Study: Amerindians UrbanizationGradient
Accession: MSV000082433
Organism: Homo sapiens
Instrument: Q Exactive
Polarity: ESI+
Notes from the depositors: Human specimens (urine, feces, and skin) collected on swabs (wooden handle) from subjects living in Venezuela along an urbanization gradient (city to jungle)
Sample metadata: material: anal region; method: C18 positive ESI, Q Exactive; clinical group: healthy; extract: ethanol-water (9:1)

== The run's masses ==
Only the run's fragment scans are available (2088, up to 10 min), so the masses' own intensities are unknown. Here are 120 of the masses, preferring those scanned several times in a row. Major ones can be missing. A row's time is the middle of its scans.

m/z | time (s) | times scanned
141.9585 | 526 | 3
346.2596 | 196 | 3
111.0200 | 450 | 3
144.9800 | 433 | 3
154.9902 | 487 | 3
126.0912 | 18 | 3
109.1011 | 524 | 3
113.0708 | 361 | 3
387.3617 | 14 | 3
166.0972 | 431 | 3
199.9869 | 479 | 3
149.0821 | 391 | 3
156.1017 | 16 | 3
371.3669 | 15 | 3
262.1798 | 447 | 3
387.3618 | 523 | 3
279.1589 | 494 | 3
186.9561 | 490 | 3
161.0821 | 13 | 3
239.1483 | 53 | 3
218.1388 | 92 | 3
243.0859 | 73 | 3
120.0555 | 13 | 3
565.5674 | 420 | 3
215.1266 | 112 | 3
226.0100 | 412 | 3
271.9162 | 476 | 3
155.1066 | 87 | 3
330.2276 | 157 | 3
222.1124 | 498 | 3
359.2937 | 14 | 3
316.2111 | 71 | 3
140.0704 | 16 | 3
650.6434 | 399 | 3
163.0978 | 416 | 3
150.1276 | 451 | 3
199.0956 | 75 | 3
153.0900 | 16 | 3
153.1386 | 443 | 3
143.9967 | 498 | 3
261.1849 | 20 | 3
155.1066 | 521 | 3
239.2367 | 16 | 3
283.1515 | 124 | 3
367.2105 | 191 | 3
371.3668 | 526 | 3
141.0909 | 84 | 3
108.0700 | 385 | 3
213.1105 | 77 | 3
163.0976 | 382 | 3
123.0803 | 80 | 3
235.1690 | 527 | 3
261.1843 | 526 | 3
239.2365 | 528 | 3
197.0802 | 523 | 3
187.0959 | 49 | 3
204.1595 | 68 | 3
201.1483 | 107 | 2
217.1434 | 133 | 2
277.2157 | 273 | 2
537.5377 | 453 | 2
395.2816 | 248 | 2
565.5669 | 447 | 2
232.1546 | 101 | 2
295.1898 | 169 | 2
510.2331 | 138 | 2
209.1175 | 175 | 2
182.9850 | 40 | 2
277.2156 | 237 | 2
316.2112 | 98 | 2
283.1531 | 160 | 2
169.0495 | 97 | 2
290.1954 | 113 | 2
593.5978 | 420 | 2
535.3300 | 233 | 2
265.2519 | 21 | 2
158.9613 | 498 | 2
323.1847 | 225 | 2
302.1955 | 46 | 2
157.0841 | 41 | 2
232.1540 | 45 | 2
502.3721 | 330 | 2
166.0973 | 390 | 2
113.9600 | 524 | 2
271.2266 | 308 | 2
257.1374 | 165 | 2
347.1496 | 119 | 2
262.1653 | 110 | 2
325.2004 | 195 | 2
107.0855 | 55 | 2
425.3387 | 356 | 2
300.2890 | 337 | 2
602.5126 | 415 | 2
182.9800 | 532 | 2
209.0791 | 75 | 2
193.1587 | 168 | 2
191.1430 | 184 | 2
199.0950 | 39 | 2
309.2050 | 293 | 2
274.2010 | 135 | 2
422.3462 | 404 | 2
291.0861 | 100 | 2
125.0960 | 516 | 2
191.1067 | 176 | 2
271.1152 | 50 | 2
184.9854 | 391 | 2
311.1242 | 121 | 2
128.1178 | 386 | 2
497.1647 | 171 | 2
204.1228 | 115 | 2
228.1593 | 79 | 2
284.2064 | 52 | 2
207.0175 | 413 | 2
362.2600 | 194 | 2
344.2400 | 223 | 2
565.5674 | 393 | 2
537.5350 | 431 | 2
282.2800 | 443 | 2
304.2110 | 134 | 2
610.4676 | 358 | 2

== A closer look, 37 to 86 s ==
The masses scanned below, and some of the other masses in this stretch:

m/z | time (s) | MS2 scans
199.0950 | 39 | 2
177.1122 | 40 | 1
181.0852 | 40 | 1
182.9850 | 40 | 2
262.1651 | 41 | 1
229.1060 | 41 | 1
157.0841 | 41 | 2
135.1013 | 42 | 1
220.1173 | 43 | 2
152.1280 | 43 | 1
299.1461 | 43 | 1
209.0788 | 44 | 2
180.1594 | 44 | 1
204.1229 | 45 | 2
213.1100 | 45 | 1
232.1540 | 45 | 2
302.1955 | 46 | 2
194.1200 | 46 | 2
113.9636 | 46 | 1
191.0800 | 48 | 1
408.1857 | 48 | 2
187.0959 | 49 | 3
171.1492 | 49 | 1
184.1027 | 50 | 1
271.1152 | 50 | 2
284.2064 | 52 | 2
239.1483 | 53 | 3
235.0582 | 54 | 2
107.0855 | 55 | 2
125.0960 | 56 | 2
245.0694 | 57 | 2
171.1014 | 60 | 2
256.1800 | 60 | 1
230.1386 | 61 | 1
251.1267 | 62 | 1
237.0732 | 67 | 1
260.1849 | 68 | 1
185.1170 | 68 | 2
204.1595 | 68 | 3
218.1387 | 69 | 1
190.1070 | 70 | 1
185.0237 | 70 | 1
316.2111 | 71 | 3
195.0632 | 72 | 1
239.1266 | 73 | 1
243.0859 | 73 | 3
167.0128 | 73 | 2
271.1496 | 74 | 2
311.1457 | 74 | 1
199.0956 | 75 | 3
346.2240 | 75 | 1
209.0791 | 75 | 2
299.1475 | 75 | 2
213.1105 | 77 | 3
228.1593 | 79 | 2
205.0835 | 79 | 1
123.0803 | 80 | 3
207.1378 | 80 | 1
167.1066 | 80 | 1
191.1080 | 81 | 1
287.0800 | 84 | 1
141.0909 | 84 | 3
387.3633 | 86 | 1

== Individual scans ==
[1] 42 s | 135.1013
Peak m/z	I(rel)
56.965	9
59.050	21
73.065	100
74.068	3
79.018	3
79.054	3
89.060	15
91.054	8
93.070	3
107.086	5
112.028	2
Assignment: Likely 2-(2-Ethoxyethoxy)ethanol, CCOCCOCCO (C6H14O3, [M+H]+). Likely class: Organooxygen compounds.
Assigned peaks:
  m/z 89.060 C4H9O2+
  m/z 73.065 C4H9O+
  m/z 59.050 C3H7O+
Ranked candidates for C6H14O3 [M+H]+:
  2-(2-Ethoxyethoxy)ethanol, CCOCCOCCO: 0.79
  none of these: 0.21

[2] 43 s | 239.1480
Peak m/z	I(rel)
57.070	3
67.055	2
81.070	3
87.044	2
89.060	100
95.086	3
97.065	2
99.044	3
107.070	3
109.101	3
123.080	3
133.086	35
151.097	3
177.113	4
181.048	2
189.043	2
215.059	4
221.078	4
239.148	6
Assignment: Likely pentaethylene glycol, OCCOCCOCCOCCOCCO (C10H22O6, [M+H]+). Likely class: Organooxygen compounds.
Assigned peaks:
  m/z 239.148 C10H23O6+ (precursor)
  m/z 89.060 C4H9O2+
Ranked candidates for C10H22O6 [M+H]+:
  pentaethylene glycol, OCCOCCOCCOCCOCCO: 0.87
  none of these: 0.13

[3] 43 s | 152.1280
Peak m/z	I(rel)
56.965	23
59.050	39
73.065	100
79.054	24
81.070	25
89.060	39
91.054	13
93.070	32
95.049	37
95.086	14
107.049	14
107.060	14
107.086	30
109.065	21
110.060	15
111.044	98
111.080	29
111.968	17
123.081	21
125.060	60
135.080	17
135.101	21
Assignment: Elutes with scan 1, and the two masses fit one molecule, C6H14O3, as [M+H]+ there and [M+NH4]+ here. [M+NH4]+ of C6H14O3; best candidate, uncertain: 2-(2-Ethoxyethoxy)ethanol, CCOCCOCCO. Some main peaks are unassigned, so the spectrum may be mixed.

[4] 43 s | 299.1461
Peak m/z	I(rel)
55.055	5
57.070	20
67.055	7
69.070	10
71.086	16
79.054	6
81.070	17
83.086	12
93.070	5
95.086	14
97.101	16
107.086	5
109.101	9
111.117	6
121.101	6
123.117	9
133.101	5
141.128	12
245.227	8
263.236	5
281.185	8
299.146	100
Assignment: Ion C13H24NaO6+, likely [M+Na]+ of C13H24O6; structure open.
Assigned peaks:
  m/z 299.146 C13H24NaO6+ (precursor)
  m/z 141.128 C9H17O+
  m/z 123.117 C9H15+
  m/z 111.117 C8H15+
  m/z 109.101 C8H13+
  m/z 107.086 C8H11+
  m/z 97.101 C7H13+
  m/z 95.086 C7H11+
  m/z 93.070 C7H9+
  m/z 83.086 C6H11+
  m/z 81.070 C6H9+
  m/z 79.054 C6H7+
  m/z 71.086 C5H11+
  m/z 69.070 C5H9+
  m/z 67.055 C5H7+
  m/z 57.070 C4H9+
  m/z 55.055 C4H7+

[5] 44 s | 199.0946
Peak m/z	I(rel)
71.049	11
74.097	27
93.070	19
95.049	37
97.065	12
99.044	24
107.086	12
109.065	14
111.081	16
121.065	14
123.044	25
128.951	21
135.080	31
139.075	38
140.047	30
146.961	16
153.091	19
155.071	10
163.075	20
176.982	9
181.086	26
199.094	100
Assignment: Low-mass fragments fit 107.086 C8H11+, 71.049 C4H7O+.

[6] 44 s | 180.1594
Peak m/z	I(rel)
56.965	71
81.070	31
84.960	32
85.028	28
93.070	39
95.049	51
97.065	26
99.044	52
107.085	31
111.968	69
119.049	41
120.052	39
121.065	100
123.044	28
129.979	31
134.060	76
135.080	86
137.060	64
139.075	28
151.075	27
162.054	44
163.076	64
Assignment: Ion formula probably C8H22NO3+. Another ion of the same compound would help confirm this.

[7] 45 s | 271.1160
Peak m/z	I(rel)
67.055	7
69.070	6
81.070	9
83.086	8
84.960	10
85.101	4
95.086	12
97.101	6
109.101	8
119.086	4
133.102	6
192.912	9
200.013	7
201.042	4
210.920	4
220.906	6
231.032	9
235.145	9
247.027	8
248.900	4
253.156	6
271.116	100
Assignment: Ion C11H20NaO6+, likely [M+Na]+ of C11H20O6; structure open. This scan alone may not settle the call.
Assigned peaks:
  m/z 271.116 C11H20NaO6+ (precursor)
  m/z 119.086 C9H11+
  m/z 109.101 C8H13+
  m/z 97.101 C7H13+
  m/z 95.086 C7H11+
  m/z 85.101 C6H13+
  m/z 83.086 C6H11+
  m/z 81.070 C6H9+
  m/z 69.070 C5H9+
  m/z 67.055 C5H7+

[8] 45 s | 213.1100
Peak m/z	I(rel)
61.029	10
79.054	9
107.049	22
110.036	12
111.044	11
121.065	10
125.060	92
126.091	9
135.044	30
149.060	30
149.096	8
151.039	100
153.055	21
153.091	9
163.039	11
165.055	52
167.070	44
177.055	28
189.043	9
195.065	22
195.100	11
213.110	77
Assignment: Ion formula probably C9H18NaO4+. This spectrum alone may not be enough to confirm it. Some main peaks are unassigned, so the spectrum may be mixed.

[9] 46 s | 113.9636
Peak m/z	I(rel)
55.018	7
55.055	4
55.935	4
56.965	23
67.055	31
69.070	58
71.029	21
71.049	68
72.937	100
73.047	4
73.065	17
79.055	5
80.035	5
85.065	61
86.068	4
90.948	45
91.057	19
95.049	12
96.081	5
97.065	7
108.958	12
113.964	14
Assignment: Not annotated.

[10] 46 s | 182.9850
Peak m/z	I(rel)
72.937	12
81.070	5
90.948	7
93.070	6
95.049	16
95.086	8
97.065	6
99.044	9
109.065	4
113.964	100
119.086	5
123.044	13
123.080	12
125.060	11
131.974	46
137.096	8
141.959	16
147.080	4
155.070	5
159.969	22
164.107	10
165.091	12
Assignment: Reads as iron adduct ion (FeC5H7N2O2+). This scan alone may not settle the call.

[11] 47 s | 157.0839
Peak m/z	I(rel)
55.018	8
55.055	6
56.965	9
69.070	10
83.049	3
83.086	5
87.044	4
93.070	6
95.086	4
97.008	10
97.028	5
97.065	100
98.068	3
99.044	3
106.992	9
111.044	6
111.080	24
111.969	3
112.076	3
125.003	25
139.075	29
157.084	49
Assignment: Elutes with scan 1, and together they fit one molecule, C6H14O3, as [M+H]+ there and [M+Na]+ here. That would make the ion C6H14NaO3+.
Assigned peaks:
  m/z 157.084 C6H14NaO3+ (precursor)
  m/z 97.065 C6H9O+
  m/z 87.044 C4H7O2+
  m/z 83.086 C6H11+
  m/z 69.070 C5H9+
  m/z 55.055 C4H7+
  m/z 55.018 C3H3O+

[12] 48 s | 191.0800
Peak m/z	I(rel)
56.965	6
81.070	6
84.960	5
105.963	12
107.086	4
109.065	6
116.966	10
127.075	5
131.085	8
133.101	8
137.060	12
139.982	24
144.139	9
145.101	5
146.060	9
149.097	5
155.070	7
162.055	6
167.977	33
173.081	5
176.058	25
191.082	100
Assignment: Ion C10H11N2O2+, likely [M+H]+ of C10H10N2O2; structure open.

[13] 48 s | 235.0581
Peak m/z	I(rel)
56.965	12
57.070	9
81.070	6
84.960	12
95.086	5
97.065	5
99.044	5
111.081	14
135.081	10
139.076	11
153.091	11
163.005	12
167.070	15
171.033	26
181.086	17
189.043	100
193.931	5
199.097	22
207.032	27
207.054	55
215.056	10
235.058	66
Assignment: Ion formula probably C10H12NaO5+. This scan alone may not settle the call. Some main peaks are unassigned, so the spectrum may be mixed.

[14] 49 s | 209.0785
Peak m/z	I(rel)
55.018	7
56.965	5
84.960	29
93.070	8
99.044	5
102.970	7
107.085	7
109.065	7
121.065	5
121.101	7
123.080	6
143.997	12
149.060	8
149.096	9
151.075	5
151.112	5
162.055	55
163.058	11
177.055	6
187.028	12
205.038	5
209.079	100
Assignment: Composition C9H14NaO4+; not identified further. Another ion of the same compound would help confirm this. Some main peaks are unassigned, so the spectrum may be mixed.

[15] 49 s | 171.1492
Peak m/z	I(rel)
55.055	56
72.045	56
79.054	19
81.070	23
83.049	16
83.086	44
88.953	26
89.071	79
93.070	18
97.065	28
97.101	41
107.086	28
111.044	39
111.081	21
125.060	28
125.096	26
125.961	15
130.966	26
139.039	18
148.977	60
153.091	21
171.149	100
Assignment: Ion formula probably C9H19N2O+.
Assigned peaks:
  m/z 171.149 C9H19N2O+ (precursor)
  m/z 111.081 C7H11O+
  m/z 107.086 C8H11+
  m/z 97.101 C7H13+
  m/z 97.065 C6H9O+
  m/z 93.070 C7H9+
  m/z 89.071 C3H9N2O+
  m/z 83.086 C6H11+
  m/z 83.049 C5H7O+
  m/z 81.070 C6H9+
  m/z 79.054 C6H7+
  m/z 72.045 C3H6NO+
  m/z 55.055 C4H7+

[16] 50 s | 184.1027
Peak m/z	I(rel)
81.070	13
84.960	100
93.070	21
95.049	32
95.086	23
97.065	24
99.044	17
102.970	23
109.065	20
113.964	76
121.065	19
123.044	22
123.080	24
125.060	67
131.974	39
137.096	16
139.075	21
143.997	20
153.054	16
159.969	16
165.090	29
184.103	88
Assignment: Unknown.

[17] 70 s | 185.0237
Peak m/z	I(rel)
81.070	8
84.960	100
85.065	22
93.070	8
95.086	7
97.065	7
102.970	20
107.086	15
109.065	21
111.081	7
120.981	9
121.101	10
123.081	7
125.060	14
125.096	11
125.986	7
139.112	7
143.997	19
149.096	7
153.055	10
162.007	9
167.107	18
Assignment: Reads as calcium adduct ion (CaC6H8N3Na+).

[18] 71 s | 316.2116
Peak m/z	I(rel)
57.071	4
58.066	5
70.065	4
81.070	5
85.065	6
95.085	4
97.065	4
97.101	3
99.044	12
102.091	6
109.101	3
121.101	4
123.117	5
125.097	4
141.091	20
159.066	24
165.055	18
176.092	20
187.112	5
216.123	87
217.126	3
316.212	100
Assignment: [M+H]+ of C16H29NO5; best candidate, uncertain: COC(=O)CCC(=O)OCCN1C(C)(C)CC(O)CC1(C)C.
Assigned peaks:
  m/z 316.212 C16H30NO5+ (precursor)
  m/z 216.123 C10H18NO4+
  m/z 187.112 C13H15O+
  m/z 176.092 C7H14NO4+
  m/z 165.055 C9H9O3+
  m/z 159.066 C7H11O4+
  m/z 141.091 C8H13O2+
  m/z 123.117 C9H15+
  m/z 102.091 C5H12NO+
  m/z 99.044 C5H7O2+
  m/z 97.065 C6H9O+
  m/z 95.085 C7H11+
  m/z 85.065 C5H9O+
  m/z 81.070 C6H9+
  m/z 70.065 C4H8N+
  m/z 58.066 C3H8N+
  m/z 57.071 C4H9+
Ranked candidates for C16H29NO5 [M+H]+:
  COC(=O)CCC(=O)OCCN1C(C)(C)CC(O)CC1(C)C: 0.61
  C=C(CC(=O)OC)OOCCN1C(C)(C)CC(O)CC1(C)C: 0.06
  COC(=O)CCC(=O)OCCN1C(C)(C)CCC(O)C1(C)C: 0.03
  none of these: 0.30

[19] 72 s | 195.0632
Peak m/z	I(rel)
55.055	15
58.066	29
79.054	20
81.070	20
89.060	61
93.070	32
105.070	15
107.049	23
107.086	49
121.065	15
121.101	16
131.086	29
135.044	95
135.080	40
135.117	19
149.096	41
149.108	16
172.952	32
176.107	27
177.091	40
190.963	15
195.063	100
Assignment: Low-mass fragments fit 93.070 C7H9+, 89.060 C4H9O2+, 81.070 C6H9+, 79.054 C6H7+, 58.066 C3H8N+, 55.055 C4H7+. Often a marker: 89.060 (polyethylene glycol unit); isomers are possible.

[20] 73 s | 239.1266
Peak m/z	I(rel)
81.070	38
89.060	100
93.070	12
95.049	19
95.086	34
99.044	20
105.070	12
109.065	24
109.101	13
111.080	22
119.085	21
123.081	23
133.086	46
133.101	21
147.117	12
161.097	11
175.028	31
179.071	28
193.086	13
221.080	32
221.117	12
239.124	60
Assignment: Neutral losses: H2O to 221.117, C2H6O to 193.086, C6H10O4 to 93.070. Low-mass fragments fit 147.117 C11H15+, 119.085 C9H11+, 109.101 C8H13+, 105.070 C8H9+, 95.086 C7H11+, 93.070 C7H9+, 89.060 C4H9O2+, 81.070 C6H9+. Often a marker: 89.060 (polyethylene glycol unit); isomers are possible.

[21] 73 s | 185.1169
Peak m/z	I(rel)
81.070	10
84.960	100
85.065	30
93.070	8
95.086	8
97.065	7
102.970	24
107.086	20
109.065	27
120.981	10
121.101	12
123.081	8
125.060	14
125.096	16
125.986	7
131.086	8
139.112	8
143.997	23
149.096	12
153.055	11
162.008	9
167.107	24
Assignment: Ion C10H17O3+, likely [M+H]+ of C10H16O3; structure open. Some main peaks are unassigned, so the spectrum may be mixed.

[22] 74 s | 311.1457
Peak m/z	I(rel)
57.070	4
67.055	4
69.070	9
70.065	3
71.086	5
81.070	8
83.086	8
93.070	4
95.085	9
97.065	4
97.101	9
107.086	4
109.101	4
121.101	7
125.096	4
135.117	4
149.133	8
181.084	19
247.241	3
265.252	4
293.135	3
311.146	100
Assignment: Neutral losses: H2O to 293.135. Low-mass fragments fit 149.133 C11H17+, 135.117 C10H15+, 109.101 C8H13+, 107.086 C8H11+, 97.101 C7H13+, 95.085 C7H11+, 93.070 C7H9+, 83.086 C6H11+, 81.070 C6H9+, 71.086 C5H11+, 70.065 C4H8N+, 69.070 C5H9+, 67.055 C5H7+, 57.070 C4H9+. Often a marker: 70.065 (proline immonium); isomers are possible.

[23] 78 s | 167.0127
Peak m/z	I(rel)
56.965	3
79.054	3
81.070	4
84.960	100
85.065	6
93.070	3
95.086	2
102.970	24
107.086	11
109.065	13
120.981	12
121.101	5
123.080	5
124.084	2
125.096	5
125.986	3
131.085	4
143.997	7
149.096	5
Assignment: Reads as inorganic or metal-containing ion.

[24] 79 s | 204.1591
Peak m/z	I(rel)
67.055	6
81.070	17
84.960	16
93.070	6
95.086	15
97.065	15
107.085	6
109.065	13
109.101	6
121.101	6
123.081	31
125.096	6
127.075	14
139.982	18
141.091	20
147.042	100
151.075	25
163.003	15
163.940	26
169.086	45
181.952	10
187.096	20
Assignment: Ion C10H22NO3+, likely [M+NH4]+ of C10H18O3; structure open. Some main peaks are unassigned, so the spectrum may be mixed.

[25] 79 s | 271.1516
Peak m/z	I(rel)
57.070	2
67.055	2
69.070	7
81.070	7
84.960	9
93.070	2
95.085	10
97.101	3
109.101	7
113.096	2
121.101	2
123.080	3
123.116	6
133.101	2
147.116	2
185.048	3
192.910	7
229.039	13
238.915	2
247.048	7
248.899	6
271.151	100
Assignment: Ion formula probably C12H24NaO5+.
Assigned peaks:
  m/z 271.151 C12H24NaO5+ (precursor)
  m/z 147.116 C11H15+
  m/z 123.116 C9H15+
  m/z 113.096 C7H13O+
  m/z 109.101 C8H13+
  m/z 97.101 C7H13+
  m/z 95.085 C7H11+
  m/z 93.070 C7H9+
  m/z 81.070 C6H9+
  m/z 69.070 C5H9+
  m/z 67.055 C5H7+
  m/z 57.070 C4H9+

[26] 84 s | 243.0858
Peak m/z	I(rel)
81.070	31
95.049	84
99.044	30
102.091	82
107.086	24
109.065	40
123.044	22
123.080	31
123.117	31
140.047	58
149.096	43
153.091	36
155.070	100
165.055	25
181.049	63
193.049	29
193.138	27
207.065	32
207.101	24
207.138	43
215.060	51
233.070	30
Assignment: [M+H]+ of C11H14O6; best candidate, uncertain: 2,3-dihydroxy-1-(4-hydroxy-3,5-dimethoxyphenyl)propan-1-one, COc1cc(C(=O)C(O)CO)cc(OC)c1O.
Assigned peaks:
  m/z 207.065 C11H11O4+
  m/z 193.049 C10H9O4+
  m/z 181.049 C9H9O4+
  m/z 165.055 C9H9O3+
  m/z 155.070 C8H11O3+
  m/z 153.091 C9H13O2+
  m/z 140.047 C7H8O3+•
  m/z 123.044 C7H7O2+
  m/z 109.065 C7H9O+
  m/z 107.086 C8H11+
  m/z 99.044 C5H7O2+
  m/z 95.049 C6H7O+
  m/z 81.070 C6H9+
Ranked candidates for C11H14O6 [M+H]+:
  2,3-dihydroxy-1-(4-hydroxy-3,5-dimethoxyphenyl)propan-1-one, COc1cc(C(=O)C(O)CO)cc(OC)c1O: 0.57
  methyl 2-hydroxy-2-(4-hydroxy-3,5-dimethoxyphenyl)acetate, COC(=O)C(O)c1cc(OC)c(O)c(OC)c1: 0.03
  none of these: 0.40

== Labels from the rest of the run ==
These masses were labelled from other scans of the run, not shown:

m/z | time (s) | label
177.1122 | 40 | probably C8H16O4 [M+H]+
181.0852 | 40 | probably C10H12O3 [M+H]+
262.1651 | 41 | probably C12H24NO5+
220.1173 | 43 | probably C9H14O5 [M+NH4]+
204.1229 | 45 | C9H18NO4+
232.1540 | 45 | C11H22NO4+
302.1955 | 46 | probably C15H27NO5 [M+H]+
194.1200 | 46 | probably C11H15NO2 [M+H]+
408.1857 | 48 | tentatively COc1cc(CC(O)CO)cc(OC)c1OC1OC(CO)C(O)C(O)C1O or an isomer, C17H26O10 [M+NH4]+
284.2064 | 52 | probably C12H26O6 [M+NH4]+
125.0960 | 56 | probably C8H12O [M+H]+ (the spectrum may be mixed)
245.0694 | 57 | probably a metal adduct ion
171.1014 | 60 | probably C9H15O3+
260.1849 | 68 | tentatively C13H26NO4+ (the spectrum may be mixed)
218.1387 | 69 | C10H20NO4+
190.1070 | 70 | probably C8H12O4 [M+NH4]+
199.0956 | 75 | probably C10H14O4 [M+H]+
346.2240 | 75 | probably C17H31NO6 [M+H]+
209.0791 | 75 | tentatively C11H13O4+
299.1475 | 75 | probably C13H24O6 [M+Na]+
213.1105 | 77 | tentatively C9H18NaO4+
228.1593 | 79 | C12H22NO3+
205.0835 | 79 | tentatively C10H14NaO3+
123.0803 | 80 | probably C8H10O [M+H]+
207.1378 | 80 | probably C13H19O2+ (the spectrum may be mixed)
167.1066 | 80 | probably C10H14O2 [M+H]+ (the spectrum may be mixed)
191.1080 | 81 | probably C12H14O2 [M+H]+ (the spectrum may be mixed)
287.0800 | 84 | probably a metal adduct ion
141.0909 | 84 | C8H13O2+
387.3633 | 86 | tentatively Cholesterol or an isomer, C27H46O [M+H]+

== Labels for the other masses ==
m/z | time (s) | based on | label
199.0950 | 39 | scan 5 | unassigned
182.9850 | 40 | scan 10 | probably an iron adduct ion
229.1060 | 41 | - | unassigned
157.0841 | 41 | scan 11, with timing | probably [M+Na]+ of the molecule that gives 135.1013 (likely 2-(2-Ethoxyethoxy)ethanol), usually a lab contaminant
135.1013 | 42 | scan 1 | likely 2-(2-Ethoxyethoxy)ethanol, C6H14O3 [M+H]+, usually a lab contaminant
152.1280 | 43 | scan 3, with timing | probably [M+NH4]+ of the molecule that gives 135.1013 (likely 2-(2-Ethoxyethoxy)ethanol), usually a lab contaminant
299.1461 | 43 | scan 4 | probably C13H24O6 [M+Na]+
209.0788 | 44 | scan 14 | probably C9H14NaO4+ (the spectrum may be mixed)
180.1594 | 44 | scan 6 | tentatively C8H22NO3+
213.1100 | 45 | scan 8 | tentatively C9H18NaO4+ (the spectrum may be mixed)
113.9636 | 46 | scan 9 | unassigned
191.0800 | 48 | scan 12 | probably C10H10N2O2 [M+H]+
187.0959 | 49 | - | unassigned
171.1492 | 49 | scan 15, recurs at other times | tentatively C9H19N2O+ (perhaps background, or a peak's tail)
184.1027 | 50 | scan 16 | unassigned
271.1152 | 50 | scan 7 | probably C11H20O6 [M+Na]+
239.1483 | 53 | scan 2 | likely pentaethylene glycol, C10H22O6 [M+H]+, usually a lab contaminant
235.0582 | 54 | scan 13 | tentatively C10H12NaO5+ (the spectrum may be mixed)
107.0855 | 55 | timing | probably [M+H-H2O]+ of the molecule that gives 125.0960 (C8H12O)
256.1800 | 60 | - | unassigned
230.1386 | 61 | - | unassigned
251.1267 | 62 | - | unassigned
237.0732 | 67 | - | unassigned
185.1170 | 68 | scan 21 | probably C10H16O3 [M+H]+ (the spectrum may be mixed)
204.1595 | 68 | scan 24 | probably C10H18O3 [M+NH4]+ (the spectrum may be mixed)
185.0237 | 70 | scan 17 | probably a calcium adduct ion
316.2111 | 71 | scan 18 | tentatively COC(=O)CCC(=O)OCCN1C(C)(C)CC(O)CC1(C)C, C16H29NO5 [M+H]+, usually a lab contaminant
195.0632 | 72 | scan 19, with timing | probably [M+Na]+ of the molecule that gives 190.1070 (C8H12O4)
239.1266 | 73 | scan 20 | unassigned
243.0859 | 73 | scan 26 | tentatively 2,3-dihydroxy-1-(4-hydroxy-3,5-dimethoxyphenyl)propan-1-one, C11H14O6 [M+H]+
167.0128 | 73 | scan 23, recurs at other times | probably an inorganic or metal-containing ion (perhaps background, or a peak's tail)
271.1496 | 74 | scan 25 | tentatively C12H24NaO5+
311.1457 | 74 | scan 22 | unassigned

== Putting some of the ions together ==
- At 42 s, 3 masses probably come from one molecule, likely 2-(2-Ethoxyethoxy)ethanol (C6H14O3), usually a lab contaminant: 135.1013 [M+H]+, 157.0841 [M+Na]+ and 152.1280 [M+NH4]+.
- At 56 s, 2 masses probably come from one molecule, C8H12O: 125.0960 [M+H]+ and 107.0855 [M+H-H2O]+.
- At 70 s, 2 masses probably come from one molecule, C8H12O4: 190.1070 [M+NH4]+ and 195.0632 [M+Na]+.